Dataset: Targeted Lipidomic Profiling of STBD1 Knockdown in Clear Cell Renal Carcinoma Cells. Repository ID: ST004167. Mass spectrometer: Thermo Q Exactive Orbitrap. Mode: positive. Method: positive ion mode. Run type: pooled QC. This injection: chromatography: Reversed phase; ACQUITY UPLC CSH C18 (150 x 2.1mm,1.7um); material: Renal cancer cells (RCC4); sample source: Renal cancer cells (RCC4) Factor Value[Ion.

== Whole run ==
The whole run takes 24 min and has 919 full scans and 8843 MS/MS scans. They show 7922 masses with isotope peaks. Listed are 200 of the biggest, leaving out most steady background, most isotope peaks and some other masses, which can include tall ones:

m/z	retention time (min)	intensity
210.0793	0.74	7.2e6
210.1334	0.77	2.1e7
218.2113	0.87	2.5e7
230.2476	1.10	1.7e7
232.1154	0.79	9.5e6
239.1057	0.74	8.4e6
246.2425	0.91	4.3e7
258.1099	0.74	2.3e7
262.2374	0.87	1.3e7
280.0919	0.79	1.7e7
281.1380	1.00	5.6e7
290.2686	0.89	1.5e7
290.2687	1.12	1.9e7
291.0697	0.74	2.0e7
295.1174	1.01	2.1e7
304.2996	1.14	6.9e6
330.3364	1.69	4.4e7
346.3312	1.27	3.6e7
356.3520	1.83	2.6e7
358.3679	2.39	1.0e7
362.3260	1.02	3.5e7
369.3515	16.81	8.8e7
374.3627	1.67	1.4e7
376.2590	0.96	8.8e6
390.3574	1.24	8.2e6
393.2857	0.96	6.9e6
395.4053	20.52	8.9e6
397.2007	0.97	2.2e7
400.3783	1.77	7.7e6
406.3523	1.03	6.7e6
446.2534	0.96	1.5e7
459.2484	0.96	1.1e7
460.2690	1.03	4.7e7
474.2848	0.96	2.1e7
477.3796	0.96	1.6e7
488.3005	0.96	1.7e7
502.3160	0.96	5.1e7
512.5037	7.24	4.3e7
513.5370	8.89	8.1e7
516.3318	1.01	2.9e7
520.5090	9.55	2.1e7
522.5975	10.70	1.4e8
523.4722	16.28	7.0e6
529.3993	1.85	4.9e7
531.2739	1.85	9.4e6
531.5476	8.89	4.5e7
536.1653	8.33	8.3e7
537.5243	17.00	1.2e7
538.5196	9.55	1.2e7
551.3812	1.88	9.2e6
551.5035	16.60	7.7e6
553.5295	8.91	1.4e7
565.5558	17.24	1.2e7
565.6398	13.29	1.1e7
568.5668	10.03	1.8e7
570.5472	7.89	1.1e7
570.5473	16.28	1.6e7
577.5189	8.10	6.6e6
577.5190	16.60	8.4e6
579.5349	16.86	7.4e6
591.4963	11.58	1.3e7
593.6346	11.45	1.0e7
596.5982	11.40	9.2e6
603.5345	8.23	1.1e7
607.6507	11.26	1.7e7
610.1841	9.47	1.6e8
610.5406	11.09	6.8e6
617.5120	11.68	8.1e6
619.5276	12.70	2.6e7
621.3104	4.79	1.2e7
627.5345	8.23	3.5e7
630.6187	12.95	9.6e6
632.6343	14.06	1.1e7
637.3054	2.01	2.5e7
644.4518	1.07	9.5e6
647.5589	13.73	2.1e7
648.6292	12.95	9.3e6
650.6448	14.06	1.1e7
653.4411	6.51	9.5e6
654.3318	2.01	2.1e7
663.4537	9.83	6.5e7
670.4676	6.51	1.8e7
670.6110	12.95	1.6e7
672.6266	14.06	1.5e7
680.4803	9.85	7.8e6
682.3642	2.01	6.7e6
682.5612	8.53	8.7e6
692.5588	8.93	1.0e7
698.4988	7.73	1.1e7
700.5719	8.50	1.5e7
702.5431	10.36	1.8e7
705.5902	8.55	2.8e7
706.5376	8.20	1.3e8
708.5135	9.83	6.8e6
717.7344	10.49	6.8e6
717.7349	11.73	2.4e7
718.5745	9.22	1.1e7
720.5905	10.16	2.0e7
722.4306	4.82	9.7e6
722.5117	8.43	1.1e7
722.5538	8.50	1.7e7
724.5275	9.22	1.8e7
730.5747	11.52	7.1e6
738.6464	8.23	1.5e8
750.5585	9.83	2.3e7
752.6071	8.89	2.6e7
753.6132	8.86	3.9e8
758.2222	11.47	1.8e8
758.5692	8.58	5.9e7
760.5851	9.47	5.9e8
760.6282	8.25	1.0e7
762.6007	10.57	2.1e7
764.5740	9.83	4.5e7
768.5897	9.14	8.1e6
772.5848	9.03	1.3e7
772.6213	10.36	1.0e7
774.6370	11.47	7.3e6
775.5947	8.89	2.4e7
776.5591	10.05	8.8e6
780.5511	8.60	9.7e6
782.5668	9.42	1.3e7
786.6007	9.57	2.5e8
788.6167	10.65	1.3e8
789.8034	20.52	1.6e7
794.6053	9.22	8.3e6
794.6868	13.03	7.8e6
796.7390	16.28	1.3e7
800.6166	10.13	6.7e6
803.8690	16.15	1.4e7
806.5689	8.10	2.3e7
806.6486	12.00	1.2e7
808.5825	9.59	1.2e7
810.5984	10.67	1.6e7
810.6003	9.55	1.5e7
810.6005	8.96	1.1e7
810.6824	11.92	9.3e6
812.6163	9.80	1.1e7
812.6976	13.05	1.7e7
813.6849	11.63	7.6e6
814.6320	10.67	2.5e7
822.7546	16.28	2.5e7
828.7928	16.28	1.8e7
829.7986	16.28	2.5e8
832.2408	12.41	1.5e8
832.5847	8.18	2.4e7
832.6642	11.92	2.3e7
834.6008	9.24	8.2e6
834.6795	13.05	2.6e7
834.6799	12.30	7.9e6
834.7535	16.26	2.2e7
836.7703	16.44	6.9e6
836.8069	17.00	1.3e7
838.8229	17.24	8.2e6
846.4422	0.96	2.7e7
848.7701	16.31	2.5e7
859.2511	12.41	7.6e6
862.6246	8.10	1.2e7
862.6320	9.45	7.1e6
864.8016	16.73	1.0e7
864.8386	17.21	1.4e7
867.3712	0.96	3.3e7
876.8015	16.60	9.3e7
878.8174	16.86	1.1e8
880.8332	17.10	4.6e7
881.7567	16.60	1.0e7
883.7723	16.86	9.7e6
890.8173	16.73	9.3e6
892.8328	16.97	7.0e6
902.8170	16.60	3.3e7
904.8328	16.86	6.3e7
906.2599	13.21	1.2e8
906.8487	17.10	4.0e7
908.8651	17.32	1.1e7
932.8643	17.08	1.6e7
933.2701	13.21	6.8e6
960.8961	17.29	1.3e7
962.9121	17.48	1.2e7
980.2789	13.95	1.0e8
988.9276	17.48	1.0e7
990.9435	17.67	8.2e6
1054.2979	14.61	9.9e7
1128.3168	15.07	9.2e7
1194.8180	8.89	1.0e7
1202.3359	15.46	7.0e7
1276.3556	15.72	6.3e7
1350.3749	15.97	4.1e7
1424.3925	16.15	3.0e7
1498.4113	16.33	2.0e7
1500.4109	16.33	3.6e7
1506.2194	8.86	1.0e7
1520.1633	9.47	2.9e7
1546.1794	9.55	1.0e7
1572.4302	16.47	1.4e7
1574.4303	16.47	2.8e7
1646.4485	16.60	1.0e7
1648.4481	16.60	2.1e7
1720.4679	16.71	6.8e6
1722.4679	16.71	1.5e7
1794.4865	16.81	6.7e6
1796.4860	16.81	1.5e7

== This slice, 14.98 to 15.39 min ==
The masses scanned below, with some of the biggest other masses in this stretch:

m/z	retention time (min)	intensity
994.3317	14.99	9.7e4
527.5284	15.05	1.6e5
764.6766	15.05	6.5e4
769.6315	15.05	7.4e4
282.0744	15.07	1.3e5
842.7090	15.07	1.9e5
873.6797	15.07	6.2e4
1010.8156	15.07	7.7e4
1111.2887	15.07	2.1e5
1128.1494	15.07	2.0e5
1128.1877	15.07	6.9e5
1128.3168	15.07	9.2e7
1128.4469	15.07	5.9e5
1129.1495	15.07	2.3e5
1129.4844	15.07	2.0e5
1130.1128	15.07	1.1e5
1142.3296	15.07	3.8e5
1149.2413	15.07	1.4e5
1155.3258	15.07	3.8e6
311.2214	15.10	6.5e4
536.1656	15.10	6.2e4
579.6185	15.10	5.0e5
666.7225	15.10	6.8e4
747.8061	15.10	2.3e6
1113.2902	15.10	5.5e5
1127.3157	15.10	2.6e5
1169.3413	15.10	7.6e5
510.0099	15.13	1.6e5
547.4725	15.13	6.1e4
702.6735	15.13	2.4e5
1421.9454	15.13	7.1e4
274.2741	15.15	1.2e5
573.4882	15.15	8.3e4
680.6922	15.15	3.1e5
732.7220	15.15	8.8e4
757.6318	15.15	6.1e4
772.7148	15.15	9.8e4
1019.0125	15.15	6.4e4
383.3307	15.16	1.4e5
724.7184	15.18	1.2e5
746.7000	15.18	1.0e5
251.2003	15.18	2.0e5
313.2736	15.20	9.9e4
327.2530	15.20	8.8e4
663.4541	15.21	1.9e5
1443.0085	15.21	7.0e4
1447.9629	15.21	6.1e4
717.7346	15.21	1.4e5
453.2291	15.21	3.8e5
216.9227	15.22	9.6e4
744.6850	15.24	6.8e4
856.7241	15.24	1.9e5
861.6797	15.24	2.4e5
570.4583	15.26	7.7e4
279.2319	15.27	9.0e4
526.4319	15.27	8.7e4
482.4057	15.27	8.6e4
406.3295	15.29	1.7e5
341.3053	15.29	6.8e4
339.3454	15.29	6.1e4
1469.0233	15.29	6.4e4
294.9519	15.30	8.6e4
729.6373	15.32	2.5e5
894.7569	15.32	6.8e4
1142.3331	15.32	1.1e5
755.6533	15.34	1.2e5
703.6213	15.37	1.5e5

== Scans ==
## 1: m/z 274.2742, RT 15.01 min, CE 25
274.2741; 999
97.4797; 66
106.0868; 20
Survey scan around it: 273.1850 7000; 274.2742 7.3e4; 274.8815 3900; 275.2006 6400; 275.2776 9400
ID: Ion formula probably C16H36NO2+. This scan alone may not settle the call.

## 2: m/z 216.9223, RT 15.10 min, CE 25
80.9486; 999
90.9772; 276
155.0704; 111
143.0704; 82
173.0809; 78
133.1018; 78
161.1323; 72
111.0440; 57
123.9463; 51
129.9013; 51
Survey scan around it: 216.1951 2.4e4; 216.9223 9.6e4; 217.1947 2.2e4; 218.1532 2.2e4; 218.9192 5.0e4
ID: Probably not a sample metabolite as such: salt cluster ion, C2H2O4ClNa4+. Confidence 0.97.

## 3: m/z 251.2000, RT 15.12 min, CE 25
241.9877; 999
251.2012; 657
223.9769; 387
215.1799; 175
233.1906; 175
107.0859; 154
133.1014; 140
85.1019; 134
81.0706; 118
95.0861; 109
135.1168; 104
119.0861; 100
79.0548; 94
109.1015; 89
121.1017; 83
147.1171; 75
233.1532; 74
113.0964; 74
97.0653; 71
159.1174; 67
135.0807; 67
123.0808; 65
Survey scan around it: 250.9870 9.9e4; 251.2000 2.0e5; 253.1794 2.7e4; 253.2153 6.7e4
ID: Composition C16H27O2+; not identified further.

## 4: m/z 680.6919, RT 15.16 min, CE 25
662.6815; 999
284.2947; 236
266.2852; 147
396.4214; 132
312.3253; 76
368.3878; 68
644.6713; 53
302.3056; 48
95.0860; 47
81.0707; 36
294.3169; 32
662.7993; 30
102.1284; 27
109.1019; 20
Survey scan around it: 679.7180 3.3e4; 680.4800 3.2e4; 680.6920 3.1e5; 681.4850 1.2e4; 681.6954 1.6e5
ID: Likely the lipid Cer 44:0;O2 (C44H89NO3, [M+H]+).

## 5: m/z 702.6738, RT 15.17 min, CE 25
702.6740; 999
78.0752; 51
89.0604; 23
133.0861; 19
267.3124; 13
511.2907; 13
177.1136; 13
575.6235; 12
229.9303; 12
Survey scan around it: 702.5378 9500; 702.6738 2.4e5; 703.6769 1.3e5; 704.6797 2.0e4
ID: Composition C44H89NNaO3+; not identified further. This ion alone may not settle the call.

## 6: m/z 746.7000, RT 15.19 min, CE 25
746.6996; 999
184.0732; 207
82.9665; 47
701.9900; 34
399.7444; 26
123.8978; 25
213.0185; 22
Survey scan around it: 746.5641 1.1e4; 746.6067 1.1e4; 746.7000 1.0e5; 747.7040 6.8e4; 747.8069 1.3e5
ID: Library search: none. Formula candidates: C46H93NNaO4+, score 0.09.

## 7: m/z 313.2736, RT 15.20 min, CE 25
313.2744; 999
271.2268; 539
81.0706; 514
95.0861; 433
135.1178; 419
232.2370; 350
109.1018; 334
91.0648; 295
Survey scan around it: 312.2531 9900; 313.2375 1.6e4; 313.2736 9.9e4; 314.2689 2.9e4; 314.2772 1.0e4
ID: C19H37O3+; most likely C19H36O3 as [M+H]+. No structure assigned. Confidence 0.70.
Peak assignments:
  81.0706 C6H9+
  95.0861 C7H11+
  109.1018 C8H13+
  135.1178 C10H15+
  313.2744 C19H37O3+ precursor

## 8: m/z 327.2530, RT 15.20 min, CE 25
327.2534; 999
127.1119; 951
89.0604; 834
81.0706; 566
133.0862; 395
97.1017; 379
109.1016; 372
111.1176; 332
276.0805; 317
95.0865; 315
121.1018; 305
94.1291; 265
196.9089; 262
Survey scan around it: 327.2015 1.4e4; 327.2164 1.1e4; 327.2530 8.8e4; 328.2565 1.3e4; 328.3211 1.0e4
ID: Composition C19H35O4+; not identified further. Confidence 1.00.
Peak assignments:
  81.0706 C6H9+
  95.0865 C7H11+
  97.1017 C7H13+
  109.1016 C8H13+
  111.1176 C8H15+
  121.1018 C9H13+
  127.1119 C8H15O+
  327.2534 C19H35O4+ precursor

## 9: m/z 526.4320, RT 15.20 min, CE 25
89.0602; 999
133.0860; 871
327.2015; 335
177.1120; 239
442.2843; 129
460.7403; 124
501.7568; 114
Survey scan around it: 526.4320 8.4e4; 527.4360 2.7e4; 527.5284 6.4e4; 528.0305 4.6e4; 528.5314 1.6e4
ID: C27H60NO8+; most likely C27H56O8 as [M+NH4]+. No structure assigned. Confidence 0.97. Class: Organooxygen compounds.
Structure candidates for C27H56O8 [M+NH4]+, most likely first:
  CCCCCCCCCCCCCOCCOCCOCCOCCOCCOCCOCCO (0.19)
  CCCCCCCCCCCC(C)OCCOCCOCCOCCOCCOCCOCCO (in silico) (0.10)
  none of these (0.71)

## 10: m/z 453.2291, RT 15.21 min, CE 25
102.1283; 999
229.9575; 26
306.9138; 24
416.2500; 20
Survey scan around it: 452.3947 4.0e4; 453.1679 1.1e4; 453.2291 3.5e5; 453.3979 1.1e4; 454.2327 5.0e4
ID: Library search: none. No formula scored well. By mass alone: 102.1283 C6H16N+.

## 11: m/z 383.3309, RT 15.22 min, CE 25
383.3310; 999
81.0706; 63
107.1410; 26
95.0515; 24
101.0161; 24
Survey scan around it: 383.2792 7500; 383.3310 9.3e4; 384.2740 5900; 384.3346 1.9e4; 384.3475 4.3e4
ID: Ion formula probably C27H43O+. This scan alone may not settle the call.

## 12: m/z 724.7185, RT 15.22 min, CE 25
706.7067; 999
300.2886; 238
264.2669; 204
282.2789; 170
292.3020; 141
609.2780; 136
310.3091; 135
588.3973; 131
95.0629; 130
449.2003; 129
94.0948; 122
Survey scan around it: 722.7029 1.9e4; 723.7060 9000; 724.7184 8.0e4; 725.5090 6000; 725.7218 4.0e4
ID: Composition C46H94NO4+; not identified further. This scan alone may not settle the call.

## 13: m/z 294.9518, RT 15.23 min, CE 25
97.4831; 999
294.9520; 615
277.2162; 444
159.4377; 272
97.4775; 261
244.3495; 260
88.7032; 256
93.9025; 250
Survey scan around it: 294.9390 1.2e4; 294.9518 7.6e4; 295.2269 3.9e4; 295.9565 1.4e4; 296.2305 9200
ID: Likely inorganic or metal-containing ion. This scan alone may not settle the call. Confidence 0.78.

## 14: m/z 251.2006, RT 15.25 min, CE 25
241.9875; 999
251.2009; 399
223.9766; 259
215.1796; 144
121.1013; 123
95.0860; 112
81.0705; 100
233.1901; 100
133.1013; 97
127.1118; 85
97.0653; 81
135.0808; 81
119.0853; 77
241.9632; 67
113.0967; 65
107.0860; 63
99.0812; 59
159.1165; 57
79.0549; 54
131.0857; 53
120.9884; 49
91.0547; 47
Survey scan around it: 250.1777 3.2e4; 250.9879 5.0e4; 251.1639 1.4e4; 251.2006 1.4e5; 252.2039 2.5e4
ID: Composition C16H27O2+; not identified further.

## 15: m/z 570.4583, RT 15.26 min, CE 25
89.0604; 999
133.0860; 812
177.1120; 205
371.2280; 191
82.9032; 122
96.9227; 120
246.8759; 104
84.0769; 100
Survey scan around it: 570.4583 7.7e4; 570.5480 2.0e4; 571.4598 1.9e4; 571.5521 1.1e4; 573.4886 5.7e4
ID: C29H64NO9+; most likely C29H60O9 as [M+NH4]+. No structure assigned. Confidence 0.94. Class: Organooxygen compounds.
Peak assignments:
  89.0604 C4H9O2+
  133.0860 C6H13O3+
  177.1120 C8H17O4+
  371.2280 C16H35O9+
Structure candidates for C29H60O9 [M+NH4]+, most likely first:
  CCCCCCCCCCCC(C)OCCOCCOCCOCCOCCOCCOCCOCCO (0.26)
  CCCCCCCCCCCCCOCCOCCOCCOCCOCCOCCOCCOCCO (0.14)
  CCCCCCCCCCC(CC)OCCOCCOCCOCCOCCOCCOCCOCCO (in silico) (0.04)
  CCCCCCC(CCCCCC)OCCOCCOCCOCCOCCOCCOCCOCCO (in silico) (0.03)
  none of these (0.53)

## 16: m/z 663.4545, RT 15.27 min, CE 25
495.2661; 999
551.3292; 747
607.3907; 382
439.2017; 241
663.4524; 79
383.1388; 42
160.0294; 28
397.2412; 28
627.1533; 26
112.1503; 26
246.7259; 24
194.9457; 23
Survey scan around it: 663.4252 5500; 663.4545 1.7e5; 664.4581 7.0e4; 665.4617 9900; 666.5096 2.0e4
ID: Tris(2,4-di-tert-butylphenyl)phosphate, C42H63O4P, [M+H]+, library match (level 2). SMILES O(c1ccc(C(C)(C)C)cc1C(C)(C)C)P(=O)(Oc1ccc(C(C)(C)C)cc1C(C)(C)C)Oc1ccc(C(C)(C)C)cc1C(C)(C)C. Belongs to Organic phosphoric acids and derivatives.
Peak assignments:
  551.3292 C34H48O4P+
  663.4524 C42H64O4P+ precursor

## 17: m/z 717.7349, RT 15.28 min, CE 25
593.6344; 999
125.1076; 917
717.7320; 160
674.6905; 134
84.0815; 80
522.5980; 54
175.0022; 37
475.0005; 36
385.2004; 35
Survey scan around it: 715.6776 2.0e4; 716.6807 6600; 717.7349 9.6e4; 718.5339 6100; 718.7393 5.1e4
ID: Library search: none. No formula scored well. By mass alone: 125.1076 C7H13N2+, 84.0815 C5H10N+.

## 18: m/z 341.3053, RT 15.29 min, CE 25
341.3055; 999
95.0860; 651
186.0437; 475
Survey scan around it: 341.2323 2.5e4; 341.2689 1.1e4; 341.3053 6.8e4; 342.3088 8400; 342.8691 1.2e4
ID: Composition C21H41O3+; not identified further. This scan alone may not settle the call. Confidence 0.97.
Peak assignments:
  95.0860 C7H11+
  341.3055 C21H41O3+ precursor
Structure candidates for C21H40O3 [M+H]+, most likely first:
  Glycidyl stearate, CCCCCCCCCCCCCCCCCC(=O)OCC1CO1 (0.11)
  none of these (0.89)

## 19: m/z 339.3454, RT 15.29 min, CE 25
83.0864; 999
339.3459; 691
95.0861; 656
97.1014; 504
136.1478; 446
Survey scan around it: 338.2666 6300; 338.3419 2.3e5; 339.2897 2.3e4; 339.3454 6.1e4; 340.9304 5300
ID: Composition C22H44NO+; not identified further. The selected precursor is its M+1 isotope peak. Confidence 0.97.

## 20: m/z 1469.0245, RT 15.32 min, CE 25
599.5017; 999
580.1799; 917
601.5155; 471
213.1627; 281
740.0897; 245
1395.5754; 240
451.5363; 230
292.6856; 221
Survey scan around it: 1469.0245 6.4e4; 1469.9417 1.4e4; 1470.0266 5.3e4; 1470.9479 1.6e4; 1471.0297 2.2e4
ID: Ion formula probably C81H148NO17P2+. This ion alone may not settle the call. Much of the strong signal is not assigned to this ion.

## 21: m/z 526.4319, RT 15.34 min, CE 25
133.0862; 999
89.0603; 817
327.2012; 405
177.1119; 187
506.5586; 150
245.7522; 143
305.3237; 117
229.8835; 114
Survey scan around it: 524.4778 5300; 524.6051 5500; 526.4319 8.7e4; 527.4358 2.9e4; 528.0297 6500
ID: C27H60NO8+; most likely C27H56O8 as [M+NH4]+. No structure assigned. Confidence 0.96. Class: Organooxygen compounds.
Structure candidates for C27H56O8 [M+NH4]+, most likely first:
  CCCCCCCCCCCCCOCCOCCOCCOCCOCCOCCOCCO (0.19)
  CCCCCCCCCCCC(C)OCCOCCOCCOCCOCCOCCOCCO (in silico) (0.10)
  none of these (0.71)

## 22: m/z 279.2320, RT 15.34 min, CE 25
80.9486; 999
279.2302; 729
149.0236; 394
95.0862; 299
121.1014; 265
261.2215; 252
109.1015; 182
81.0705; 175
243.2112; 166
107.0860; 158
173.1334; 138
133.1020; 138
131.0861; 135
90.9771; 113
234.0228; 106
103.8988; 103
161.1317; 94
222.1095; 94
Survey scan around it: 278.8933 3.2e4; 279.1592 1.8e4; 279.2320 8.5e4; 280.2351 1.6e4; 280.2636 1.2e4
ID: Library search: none. No formula scored well. Losses from the precursor: H2O to 261.2215, 2 H2O to 243.2112. By mass alone: 133.1020 C10H13+, 121.1014 C9H13+, 109.1015 C8H13+, 107.0860 C8H11+, 95.0862 C7H11+, 81.0705 C6H9+.

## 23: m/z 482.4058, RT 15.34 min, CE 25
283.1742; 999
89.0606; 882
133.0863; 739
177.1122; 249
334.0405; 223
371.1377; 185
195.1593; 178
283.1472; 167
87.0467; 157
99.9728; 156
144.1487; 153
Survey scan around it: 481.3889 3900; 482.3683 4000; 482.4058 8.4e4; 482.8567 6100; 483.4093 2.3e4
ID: Composition C25H56NO7+; not identified further. This scan alone may not settle the call.

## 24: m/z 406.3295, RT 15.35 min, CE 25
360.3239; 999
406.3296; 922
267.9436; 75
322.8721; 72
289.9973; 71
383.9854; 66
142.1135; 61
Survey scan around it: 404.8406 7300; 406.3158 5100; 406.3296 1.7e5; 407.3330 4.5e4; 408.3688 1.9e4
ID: Ion formula probably C23H45NNaO3+.

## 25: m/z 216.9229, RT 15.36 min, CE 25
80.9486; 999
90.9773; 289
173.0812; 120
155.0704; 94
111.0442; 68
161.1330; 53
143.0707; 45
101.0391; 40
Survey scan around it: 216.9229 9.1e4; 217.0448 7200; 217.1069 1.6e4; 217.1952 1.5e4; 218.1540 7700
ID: Probably not a sample metabolite as such: salt cluster ion, C2H2O4ClNa4+. Confidence 0.97.

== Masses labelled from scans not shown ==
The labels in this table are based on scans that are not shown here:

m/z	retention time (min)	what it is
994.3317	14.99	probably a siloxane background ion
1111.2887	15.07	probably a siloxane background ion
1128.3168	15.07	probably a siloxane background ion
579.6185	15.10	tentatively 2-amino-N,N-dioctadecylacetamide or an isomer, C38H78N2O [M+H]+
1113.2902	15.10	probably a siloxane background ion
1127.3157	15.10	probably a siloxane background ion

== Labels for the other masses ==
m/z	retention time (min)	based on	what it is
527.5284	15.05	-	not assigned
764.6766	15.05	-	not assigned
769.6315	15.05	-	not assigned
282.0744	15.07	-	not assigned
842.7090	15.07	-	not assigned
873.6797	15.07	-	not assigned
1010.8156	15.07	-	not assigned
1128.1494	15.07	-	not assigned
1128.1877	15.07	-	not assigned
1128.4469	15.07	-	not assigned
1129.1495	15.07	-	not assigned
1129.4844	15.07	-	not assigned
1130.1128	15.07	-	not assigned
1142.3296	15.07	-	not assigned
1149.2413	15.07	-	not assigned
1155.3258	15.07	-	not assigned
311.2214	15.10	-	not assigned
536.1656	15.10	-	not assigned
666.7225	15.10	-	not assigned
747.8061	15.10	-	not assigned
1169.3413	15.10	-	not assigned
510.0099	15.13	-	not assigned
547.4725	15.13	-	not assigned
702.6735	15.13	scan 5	probably C44H89NNaO3+
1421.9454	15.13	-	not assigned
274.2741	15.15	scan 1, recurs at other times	tentatively C16H36NO2+ (perhaps background, or a peak's tail)
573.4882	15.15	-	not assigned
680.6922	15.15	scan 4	likely Cer 44:0;O2, C44H89NO3 [M+H]+
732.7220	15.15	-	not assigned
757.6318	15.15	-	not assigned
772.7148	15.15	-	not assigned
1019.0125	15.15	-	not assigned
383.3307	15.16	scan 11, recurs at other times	tentatively C27H43O+ (perhaps background, or a peak's tail)
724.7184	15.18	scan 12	probably C46H94NO4+
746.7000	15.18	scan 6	not assigned
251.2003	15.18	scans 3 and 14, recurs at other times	probably C16H27O2+ (perhaps background, or a peak's tail)
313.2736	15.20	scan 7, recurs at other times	probably C19H36O3 [M+H]+ (perhaps background, or a peak's tail)
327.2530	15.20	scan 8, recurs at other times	C19H35O4+ (perhaps background, or a peak's tail)
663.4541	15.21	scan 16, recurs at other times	putatively Tris(2,4-di-tert-butylphenyl)phosphate, C42H63O4P [M+H]+, usually a lab contaminant (perhaps background, or a peak's tail)
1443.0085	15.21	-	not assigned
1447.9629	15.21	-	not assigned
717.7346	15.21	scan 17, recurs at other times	not assigned (perhaps background, or a peak's tail)
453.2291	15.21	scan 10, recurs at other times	not assigned (perhaps background, or a peak's tail)
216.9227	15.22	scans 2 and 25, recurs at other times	probably a salt cluster ion (perhaps background, or a peak's tail)
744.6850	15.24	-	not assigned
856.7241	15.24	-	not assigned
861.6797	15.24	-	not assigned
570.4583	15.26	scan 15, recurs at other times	probably C29H60O9 [M+NH4]+ (perhaps background, or a peak's tail)
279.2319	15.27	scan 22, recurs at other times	not assigned (perhaps background, or a peak's tail)
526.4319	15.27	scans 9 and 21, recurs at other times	probably C27H56O8 [M+NH4]+ (perhaps background, or a peak's tail)
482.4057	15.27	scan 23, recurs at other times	probably C25H56NO7+ (perhaps background, or a peak's tail)
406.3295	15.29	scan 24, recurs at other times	tentatively C23H45NNaO3+ (perhaps background, or a peak's tail)
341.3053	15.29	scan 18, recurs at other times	probably C21H41O3+ (perhaps background, or a peak's tail)
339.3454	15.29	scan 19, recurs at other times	perhaps an isotope peak of C22H44NO+ (perhaps background, or a peak's tail)
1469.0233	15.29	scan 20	tentatively C81H148NO17P2+ (the spectrum may be mixed)
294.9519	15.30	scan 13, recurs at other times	probably an inorganic or metal-containing ion (perhaps background, or a peak's tail)
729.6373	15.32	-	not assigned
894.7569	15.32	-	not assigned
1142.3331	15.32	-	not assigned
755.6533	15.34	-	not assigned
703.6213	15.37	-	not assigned